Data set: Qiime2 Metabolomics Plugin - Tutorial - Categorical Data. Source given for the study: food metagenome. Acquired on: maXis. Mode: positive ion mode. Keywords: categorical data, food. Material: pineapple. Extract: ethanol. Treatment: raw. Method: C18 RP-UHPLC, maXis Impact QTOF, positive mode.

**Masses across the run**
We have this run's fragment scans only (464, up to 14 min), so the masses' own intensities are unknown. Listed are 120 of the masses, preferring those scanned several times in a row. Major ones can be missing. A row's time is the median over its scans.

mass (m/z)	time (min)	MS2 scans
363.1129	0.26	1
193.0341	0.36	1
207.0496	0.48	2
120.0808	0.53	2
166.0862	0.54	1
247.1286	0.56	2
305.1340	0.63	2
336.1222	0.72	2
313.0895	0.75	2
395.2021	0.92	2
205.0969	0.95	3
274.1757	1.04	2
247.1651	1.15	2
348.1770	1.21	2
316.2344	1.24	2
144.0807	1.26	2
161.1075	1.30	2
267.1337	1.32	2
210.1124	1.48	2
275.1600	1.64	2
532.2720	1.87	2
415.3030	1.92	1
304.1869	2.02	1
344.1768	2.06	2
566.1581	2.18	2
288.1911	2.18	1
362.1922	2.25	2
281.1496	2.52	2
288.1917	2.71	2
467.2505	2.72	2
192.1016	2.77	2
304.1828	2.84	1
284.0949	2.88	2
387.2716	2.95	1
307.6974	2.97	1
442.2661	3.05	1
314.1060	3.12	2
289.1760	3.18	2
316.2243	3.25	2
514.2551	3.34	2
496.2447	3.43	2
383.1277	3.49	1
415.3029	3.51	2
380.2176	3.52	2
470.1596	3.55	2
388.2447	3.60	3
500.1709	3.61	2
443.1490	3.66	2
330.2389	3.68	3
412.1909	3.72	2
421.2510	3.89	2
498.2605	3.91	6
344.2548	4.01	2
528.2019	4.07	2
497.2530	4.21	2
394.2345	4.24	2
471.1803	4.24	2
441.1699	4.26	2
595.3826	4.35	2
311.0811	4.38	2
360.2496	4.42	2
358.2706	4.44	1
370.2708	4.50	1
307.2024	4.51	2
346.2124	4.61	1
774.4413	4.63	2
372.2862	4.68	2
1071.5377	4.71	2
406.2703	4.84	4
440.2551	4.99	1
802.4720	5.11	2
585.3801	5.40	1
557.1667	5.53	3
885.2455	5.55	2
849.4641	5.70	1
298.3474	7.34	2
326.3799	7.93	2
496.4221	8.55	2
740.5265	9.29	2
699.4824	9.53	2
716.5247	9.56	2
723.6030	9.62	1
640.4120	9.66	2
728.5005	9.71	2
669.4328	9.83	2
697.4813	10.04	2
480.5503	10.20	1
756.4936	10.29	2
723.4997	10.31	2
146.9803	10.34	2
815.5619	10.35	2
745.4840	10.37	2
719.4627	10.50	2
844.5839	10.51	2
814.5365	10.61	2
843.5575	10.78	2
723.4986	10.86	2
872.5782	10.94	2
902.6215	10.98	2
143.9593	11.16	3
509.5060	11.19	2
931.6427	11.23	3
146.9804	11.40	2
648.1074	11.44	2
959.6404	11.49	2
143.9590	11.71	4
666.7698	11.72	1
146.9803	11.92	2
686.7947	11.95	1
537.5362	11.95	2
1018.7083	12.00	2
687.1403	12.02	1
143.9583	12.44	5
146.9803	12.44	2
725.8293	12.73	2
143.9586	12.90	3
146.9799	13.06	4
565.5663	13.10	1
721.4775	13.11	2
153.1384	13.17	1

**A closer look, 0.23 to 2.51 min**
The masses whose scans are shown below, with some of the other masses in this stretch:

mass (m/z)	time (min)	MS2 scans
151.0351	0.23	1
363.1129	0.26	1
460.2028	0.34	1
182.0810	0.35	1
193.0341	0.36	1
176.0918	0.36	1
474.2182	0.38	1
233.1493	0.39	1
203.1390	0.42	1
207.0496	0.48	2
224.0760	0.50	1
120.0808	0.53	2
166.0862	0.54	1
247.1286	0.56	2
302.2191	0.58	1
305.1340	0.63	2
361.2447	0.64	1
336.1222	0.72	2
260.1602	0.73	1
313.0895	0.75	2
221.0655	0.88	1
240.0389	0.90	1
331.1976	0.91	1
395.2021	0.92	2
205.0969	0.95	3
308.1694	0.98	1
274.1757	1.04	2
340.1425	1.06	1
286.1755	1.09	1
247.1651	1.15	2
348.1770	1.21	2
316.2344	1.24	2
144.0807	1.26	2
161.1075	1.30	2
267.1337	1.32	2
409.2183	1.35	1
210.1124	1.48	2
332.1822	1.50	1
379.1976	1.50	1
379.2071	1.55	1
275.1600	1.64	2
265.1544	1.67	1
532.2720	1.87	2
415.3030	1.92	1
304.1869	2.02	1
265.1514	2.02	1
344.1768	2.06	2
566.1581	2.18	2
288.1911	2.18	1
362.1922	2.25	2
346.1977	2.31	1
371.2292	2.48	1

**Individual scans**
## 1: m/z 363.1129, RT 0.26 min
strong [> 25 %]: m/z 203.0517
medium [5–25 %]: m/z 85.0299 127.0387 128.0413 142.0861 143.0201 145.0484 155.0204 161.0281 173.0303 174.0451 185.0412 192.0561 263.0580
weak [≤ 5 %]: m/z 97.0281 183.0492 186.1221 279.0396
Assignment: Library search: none. No formula scored well. Low-mass fragments fit 142.0861 C7H12NO2+, 127.0387 C6H7O3+.

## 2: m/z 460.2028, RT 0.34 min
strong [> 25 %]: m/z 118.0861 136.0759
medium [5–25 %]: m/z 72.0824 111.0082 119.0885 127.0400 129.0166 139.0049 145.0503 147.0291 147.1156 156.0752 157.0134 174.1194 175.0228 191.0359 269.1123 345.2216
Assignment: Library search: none. No formula scored well. Low-mass fragments fit 157.0134 C6H5O5+, 147.0291 C5H7O5+, 136.0759 C8H10NO+, 118.0861 C5H12NO2+, 111.0082 C5H3O3+.

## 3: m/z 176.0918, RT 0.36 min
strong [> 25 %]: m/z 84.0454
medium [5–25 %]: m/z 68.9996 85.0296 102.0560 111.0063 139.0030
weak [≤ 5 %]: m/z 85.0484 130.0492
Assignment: Tentative composition C7H14NO4+. The call may need more than this one scan. Confidence 0.53.
Assigned peaks: 84.0454 = C4H6NO+ (loss of C3H8O3) | 102.0560 = C4H8NO2+ (loss of C3H6O2)
Possible structures for C7H13NO4 [M+H]+ (probability): Poly(gamma-ethyl L-glutamate), CCOC(=O)CCC(N)C(=O)O 0.29 | not listed 0.71

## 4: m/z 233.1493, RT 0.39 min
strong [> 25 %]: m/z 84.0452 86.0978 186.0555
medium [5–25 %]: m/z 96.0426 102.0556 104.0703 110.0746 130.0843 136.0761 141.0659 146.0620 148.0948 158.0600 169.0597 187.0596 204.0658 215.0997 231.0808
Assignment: Tentative composition C10H21N2O4+. The call may need more than this one scan.

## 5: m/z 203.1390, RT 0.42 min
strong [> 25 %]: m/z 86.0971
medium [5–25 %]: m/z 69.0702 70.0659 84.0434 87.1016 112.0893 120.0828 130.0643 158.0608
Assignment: Tentative composition C9H19N2O3+. This ion alone may not settle the call. Confidence 0.76.
Assigned peaks: 69.0702 = C5H9+ | 70.0659 = C4H8N+ | 86.0971 = C5H12N+

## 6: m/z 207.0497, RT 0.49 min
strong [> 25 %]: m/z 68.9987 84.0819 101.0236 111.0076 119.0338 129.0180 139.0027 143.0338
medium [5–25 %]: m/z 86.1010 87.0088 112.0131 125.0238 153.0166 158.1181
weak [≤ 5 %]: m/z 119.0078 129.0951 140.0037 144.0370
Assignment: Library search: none. No formula scored well. Mass differences fit CH2O2 + H2O to 143.0338. Low-mass fragments fit 101.0236 C4H5O3+.

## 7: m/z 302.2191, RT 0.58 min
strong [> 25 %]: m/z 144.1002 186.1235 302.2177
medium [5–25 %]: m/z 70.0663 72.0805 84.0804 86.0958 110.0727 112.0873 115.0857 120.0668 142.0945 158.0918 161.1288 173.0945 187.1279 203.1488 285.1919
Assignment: Tentative composition C13H28N5O3+. Confidence 0.55. Likely class: Carboxylic acids and derivatives.
Assigned peaks: 72.0805 = C4H10N+ | 84.0804 = C5H10N+ | 86.0958 = C5H12N+ | 112.0873 = C5H10N3+ | 158.0918 = C6H12N3O2+ | 161.1288 = C7H17N2O2+ | 173.0945 = C10H11N3+• | 186.1235 = C8H16N3O2+ | 285.1919 = C13H25N4O3+ (loss of NH3) | 302.2177 = precursor

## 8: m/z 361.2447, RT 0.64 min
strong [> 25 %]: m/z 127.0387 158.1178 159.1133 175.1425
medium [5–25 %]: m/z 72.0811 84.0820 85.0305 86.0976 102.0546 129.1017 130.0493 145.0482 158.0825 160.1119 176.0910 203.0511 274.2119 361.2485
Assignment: Ion C16H33N4O5+, likely [M+H]+ of C16H32N4O5; structure open. Confidence 0.89.
Assigned peaks: 72.0811 = C4H10N+ | 102.0546 = C4H8NO2+ | 127.0387 = C6H7O3+ | 129.1017 = C6H13N2O+ | 130.0493 = C5H8NO3+ | 158.1178 = C8H16NO2+ | 159.1133 = C7H15N2O2+ | 160.1119 = C11H14N+ | 176.0910 = C7H14NO4+ | 274.2119 = C13H28N3O3+ (loss of C3H5NO2) | 361.2485 = precursor

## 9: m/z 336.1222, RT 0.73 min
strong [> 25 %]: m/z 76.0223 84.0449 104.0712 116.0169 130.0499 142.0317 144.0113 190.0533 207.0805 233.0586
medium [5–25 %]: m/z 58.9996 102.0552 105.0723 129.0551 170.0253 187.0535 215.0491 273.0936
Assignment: Likely Glutathione ethyl ester, CCOC(=O)CNC(=O)C(CS)NC(=O)CCC(N)C(=O)O or a close isomer (C12H21N3O6S, [M+H]+). Confidence 0.78. Likely class: Carboxylic acids and derivatives.
Assigned peaks: 76.0223 = C2H6NS+ | 84.0449 = C4H6NO+ | 102.0552 = C4H8NO2+ | 104.0712 = C4H10NO2+ | 116.0169 = C4H6NOS+ | 129.0551 = C6H9O3+ | 130.0499 = C5H8NO3+ | 142.0317 = C6H8NOS+ | 144.0113 = C5H6NO2S+ | 187.0535 = C7H11N2O2S+ | 190.0533 = C7H12NO3S+ | 207.0805 = C7H15N2O3S+ | 215.0491 = C8H11N2O3S+ | 233.0586 = C8H13N2O4S+

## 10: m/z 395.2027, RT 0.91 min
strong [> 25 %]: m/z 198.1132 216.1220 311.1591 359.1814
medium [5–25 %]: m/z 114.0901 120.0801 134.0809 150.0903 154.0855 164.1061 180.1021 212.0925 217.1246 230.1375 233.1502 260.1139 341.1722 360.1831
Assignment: Tentative composition C16H31N2O9+.

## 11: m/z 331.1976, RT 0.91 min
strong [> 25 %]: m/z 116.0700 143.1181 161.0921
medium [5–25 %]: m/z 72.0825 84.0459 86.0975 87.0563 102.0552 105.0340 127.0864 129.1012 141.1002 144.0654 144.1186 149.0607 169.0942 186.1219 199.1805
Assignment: Tentative composition C14H27N4O5+. Confidence 0.75.
Assigned peaks: 87.0563 = C3H7N2O+ | 102.0552 = C4H8NO2+ | 105.0340 = C7H5O+ | 116.0700 = C5H10NO2+ | 127.0864 = C6H11N2O+ | 143.1181 = C7H15N2O+ | 144.0654 = C6H10NO3+ | 149.0607 = C9H9O2+ | 161.0921 = C6H13N2O3+ | 199.1805 = C11H23N2O+

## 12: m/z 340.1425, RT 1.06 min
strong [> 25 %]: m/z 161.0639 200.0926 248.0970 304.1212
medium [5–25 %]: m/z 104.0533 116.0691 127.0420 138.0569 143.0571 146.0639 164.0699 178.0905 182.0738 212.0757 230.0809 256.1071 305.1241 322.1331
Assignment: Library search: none. No formula scored well. Mass differences fit H2O to 322.1331, 2 H2O to 304.1212, C6H10O5 to 178.0905.

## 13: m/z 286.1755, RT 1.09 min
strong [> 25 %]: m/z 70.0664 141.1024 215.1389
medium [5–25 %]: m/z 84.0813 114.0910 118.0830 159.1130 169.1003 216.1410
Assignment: Tentatively Ala-Pro-Val, CC(N)C(=O)N1CCCC1C(=O)NC(C(=O)O)C(C)C or a related isomer (C13H23N3O4, [M+H]+). Confidence 0.63.
Assigned peaks: 84.0813 = C5H10N+ | 114.0910 = C6H12NO+ | 141.1024 = C7H13N2O+ | 159.1130 = C7H15N2O2+ | 215.1389 = C10H19N2O3+ (loss of C3H5NO)

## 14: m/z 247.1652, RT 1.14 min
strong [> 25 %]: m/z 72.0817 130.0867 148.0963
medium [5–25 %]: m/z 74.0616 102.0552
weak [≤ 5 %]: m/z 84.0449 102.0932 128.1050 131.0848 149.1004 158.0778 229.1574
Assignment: Likely CCOC(=O)C(NC(=O)C(N)C(C)C)C(C)O or a close isomer (C11H22N2O4, [M+H]+). Confidence 0.71. Likely class: Carboxylic acids and derivatives.
Assigned peaks: 72.0817 = C4H10N+ | 102.0552 = C4H8NO2+ | 130.0867 = C6H12NO2+ | 131.0848 = C10H11+ | 148.0963 = C6H14NO3+ (loss of C5H9NO)

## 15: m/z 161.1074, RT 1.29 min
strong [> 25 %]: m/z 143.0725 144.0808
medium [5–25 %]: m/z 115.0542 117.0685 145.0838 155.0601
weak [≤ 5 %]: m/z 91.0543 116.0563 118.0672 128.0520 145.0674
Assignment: [M+H]+ of C10H12N2, probably Tryptamine, NCCc1c[nH]c2ccccc12. Confidence 0.83. Likely class: Indoles and derivatives.
Assigned peaks: 115.0542 = C9H7+ (loss of CH6N2) | 143.0725 = C10H9N+• | 144.0808 = C10H10N+ (loss of NH3)
Possible structures for C10H12N2 [M+H]+ (probability): Tryptamine, NCCc1c[nH]c2ccccc12 0.83 | not listed 0.17

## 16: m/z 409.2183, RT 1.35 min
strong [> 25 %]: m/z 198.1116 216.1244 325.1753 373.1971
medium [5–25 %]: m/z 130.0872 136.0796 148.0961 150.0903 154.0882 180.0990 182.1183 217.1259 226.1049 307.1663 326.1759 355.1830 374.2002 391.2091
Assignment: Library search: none. No formula scored well. Mass differences fit 2 H2O to 373.1971.

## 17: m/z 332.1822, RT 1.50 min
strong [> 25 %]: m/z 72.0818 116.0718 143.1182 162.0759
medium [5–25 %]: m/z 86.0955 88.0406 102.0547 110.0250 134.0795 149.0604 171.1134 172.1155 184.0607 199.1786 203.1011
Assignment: Tentative composition C14H26N3O6+. The call may need more than this one scan. Confidence 0.67.
Assigned peaks: 72.0818 = C4H10N+ | 102.0547 = C4H8NO2+ | 143.1182 = C7H15N2O+ | 149.0604 = C9H9O2+ | 162.0759 = C6H12NO4+ | 171.1134 = C8H15N2O2+ | 184.0607 = C8H10NO4+

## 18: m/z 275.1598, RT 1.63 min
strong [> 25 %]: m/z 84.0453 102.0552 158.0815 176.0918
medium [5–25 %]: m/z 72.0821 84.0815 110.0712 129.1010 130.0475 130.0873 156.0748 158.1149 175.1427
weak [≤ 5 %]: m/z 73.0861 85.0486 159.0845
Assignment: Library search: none. Candidate ion formulas, none certain: C12H23N2O5+, score 0.13. Low-mass fragments fit 158.0815 C7H12NO3+, 110.0712 C5H8N3+, 102.0552 C4H8NO2+.

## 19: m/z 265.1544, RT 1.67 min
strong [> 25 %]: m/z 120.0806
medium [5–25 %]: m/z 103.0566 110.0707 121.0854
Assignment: Tentatively Phenylalanylvaline, CC(C)C(NC(=O)C(N)Cc1ccccc1)C(=O)O or a related isomer (C14H20N2O3, [M+H]+). Confidence 0.67. Likely class: Carboxylic acids and derivatives.
Assigned peaks: 120.0806 = C8H10N+

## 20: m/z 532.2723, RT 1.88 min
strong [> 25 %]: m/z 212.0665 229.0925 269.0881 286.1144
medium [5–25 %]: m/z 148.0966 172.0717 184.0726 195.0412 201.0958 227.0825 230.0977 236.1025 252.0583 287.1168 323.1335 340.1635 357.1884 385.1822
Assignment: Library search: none. No formula scored well. Low-mass fragments fit 172.0717 C6H10N3O3+, 148.0966 C6H14NO3+.

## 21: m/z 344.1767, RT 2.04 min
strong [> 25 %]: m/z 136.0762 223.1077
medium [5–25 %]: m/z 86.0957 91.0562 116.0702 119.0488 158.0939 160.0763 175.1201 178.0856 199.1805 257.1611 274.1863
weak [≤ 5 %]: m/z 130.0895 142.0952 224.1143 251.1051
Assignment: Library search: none. No formula scored well. Low-mass fragments fit 136.0762 C8H10NO+, 116.0702 C5H10NO2+.

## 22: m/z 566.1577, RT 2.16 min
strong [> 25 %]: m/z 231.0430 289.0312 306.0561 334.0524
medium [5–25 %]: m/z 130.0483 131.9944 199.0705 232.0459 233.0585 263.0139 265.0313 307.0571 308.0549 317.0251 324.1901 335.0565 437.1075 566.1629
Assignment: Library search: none. No formula scored well.

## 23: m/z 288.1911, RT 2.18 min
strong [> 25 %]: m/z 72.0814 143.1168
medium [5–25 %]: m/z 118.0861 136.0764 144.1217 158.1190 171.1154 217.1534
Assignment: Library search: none. No formula scored well. Low-mass fragments fit 118.0861 C5H12NO2+, 72.0814 C4H10N+.

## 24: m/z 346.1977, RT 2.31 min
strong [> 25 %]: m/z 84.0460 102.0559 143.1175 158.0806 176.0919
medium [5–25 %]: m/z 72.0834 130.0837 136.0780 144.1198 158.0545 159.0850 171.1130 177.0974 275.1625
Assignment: Ion C15H28N3O6+, likely [M+H]+ of C15H27N3O6; structure open. Confidence 0.86.
Assigned peaks: 102.0559 = C4H8NO2+ | 143.1175 = C7H15N2O+ | 158.0806 = C7H12NO3+ | 171.1130 = C8H15N2O2+ | 176.0919 = C7H14NO4+
Possible structures for C15H27N3O6 [M+H]+ (probability): CCOC(=O)C(CCC(=O)O)NC(=O)C(NC(=O)C(C)N)C(C)C (in silico) 0.14 | not listed 0.86

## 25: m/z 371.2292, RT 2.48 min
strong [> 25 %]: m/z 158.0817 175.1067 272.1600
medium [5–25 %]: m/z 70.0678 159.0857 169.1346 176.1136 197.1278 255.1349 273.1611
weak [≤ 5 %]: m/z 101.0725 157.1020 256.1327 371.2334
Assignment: Ion C17H31N4O5+, likely [M+H]+ of C17H30N4O5; structure open. Confidence 0.98.
Assigned peaks: 158.0817 = C7H12NO3+ | 169.1346 = C9H17N2O+ | 197.1278 = C10H17N2O2+ | 255.1349 = C12H19N2O4+ | 272.1600 = C12H22N3O4+ (loss of C5H9NO) | 371.2334 = precursor
Possible structures for C17H30N4O5 [M+H]+ (probability): CCOC(=O)C(CCC(N)=O)NC(=O)C1CCCN1C(=O)C(N)C(C)C (in silico) 0.14 | not listed 0.86

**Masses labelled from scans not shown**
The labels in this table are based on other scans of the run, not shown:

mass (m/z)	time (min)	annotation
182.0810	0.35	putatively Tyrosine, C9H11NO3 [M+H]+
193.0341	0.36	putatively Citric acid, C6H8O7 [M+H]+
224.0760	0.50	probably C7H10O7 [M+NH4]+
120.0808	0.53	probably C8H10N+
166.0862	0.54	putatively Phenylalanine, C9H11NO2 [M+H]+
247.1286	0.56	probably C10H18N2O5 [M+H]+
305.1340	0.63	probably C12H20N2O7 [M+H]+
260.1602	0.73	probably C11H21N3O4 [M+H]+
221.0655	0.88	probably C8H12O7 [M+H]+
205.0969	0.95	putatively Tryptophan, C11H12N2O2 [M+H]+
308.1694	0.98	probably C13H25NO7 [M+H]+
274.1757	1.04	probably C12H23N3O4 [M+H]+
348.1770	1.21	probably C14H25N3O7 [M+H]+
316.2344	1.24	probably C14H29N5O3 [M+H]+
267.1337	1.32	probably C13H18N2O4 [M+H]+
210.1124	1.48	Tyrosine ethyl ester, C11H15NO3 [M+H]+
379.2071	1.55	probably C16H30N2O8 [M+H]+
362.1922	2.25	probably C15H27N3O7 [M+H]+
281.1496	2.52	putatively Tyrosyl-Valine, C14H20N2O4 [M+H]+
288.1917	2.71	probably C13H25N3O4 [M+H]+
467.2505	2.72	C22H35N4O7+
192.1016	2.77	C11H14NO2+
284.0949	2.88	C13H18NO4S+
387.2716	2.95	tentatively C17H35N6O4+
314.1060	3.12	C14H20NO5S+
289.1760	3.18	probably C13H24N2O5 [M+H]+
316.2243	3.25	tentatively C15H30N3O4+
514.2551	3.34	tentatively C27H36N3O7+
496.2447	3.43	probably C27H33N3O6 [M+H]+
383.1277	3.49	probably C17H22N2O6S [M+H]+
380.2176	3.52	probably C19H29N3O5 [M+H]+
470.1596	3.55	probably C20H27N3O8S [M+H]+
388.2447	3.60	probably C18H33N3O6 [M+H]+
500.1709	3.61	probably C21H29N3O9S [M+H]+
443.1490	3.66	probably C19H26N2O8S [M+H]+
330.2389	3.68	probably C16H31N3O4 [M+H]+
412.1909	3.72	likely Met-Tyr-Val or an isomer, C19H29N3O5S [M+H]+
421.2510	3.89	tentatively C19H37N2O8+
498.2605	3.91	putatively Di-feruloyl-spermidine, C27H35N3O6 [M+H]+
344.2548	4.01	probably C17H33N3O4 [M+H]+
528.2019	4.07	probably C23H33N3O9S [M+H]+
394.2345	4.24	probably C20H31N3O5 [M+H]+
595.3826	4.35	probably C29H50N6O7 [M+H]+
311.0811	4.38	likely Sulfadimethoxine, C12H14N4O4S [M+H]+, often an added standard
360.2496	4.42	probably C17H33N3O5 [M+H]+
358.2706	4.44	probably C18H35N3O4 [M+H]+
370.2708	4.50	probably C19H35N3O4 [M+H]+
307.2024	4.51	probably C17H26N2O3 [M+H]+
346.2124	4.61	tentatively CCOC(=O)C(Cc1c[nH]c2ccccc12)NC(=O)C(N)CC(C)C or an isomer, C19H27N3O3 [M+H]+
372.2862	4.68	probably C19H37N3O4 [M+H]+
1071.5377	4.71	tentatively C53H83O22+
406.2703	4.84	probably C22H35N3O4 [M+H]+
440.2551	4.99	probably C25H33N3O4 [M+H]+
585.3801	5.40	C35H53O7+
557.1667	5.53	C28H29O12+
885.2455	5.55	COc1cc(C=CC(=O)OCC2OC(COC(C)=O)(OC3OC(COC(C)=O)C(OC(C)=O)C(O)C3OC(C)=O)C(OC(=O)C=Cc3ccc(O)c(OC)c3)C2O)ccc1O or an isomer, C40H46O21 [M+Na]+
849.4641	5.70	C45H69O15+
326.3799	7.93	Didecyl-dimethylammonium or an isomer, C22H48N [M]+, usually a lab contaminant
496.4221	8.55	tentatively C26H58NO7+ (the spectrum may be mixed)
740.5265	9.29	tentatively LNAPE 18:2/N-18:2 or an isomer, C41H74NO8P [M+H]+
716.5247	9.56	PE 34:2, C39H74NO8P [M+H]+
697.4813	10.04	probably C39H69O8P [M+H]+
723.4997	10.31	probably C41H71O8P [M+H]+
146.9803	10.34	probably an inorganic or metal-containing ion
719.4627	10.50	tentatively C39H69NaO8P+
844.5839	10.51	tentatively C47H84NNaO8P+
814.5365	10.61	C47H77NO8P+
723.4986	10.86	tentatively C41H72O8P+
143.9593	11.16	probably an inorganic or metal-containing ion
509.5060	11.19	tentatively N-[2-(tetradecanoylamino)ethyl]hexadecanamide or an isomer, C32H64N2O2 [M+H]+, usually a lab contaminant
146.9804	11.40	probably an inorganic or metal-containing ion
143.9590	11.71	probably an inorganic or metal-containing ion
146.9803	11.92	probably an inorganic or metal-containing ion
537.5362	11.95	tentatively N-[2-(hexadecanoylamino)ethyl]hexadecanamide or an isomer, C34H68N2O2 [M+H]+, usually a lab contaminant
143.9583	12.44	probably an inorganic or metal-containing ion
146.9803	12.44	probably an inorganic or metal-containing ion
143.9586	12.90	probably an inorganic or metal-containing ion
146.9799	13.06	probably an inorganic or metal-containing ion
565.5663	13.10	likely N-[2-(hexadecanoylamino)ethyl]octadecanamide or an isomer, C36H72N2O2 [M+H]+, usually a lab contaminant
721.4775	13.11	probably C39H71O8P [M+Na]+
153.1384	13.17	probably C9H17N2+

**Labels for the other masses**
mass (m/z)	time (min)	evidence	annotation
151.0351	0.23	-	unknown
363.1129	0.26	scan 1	unknown
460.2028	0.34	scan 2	unknown
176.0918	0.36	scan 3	tentatively C7H14NO4+
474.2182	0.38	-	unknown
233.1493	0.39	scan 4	tentatively C10H21N2O4+
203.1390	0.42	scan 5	tentatively C9H19N2O3+
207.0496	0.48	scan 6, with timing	probably [M+H]+ of the molecule that gives 224.0760 (C7H10O7)
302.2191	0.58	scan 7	tentatively C13H28N5O3+
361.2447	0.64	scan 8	probably C16H32N4O5 [M+H]+
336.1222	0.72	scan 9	likely Glutathione ethyl ester or an isomer, C12H21N3O6S [M+H]+
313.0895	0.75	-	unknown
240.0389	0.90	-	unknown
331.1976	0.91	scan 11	tentatively C14H27N4O5+
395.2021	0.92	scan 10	tentatively C16H31N2O9+
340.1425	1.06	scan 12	unknown
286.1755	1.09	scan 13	tentatively Ala-Pro-Val or an isomer, C13H23N3O4 [M+H]+
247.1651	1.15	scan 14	likely CCOC(=O)C(NC(=O)C(N)C(C)C)C(C)O or an isomer, C11H22N2O4 [M+H]+
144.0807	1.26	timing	probably [M+H-NH3]+ of the molecule that gives 161.1075 (likely Tryptamine)
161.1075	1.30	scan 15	likely Tryptamine, C10H12N2 [M+H]+
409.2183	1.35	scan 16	unknown
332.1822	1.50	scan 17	tentatively C14H26N3O6+
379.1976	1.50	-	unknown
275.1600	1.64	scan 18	unknown
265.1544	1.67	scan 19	tentatively Phenylalanylvaline or an isomer, C14H20N2O3 [M+H]+
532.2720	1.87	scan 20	unknown
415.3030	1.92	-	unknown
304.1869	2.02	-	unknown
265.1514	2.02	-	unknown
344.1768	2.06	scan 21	unknown
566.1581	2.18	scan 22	unknown
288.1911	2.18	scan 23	unknown
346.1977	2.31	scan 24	probably C15H27N3O6 [M+H]+
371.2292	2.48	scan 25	probably C17H30N4O5 [M+H]+
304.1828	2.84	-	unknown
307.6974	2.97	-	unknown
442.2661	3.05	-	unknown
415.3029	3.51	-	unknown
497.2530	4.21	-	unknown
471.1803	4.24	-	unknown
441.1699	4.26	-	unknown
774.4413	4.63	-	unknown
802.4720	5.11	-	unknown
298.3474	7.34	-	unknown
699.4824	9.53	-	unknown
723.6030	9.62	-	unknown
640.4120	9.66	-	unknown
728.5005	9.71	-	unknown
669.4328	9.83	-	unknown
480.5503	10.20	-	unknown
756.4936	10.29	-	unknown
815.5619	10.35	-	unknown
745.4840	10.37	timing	probably [M+Na]+ of the molecule that gives 723.4997 (C41H71O8P)
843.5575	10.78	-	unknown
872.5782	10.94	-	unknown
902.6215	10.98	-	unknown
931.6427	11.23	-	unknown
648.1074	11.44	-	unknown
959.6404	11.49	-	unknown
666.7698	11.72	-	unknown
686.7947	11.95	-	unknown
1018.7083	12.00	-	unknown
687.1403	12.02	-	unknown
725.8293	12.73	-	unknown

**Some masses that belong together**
- At 0.50 min, 2 masses probably come from one molecule, C7H10O7: 224.0760 [M+NH4]+ and 207.0496 [M+H]+.
- At 1.30 min, 2 masses probably come from one molecule, likely Tryptamine (C10H12N2): 161.1075 [M+H]+ and 144.0807 [M+H-NH3]+.
- At 10.31 min, 2 masses probably come from one molecule, C41H71O8P: 723.4997 [M+H]+ and 745.4840 [M+Na]+.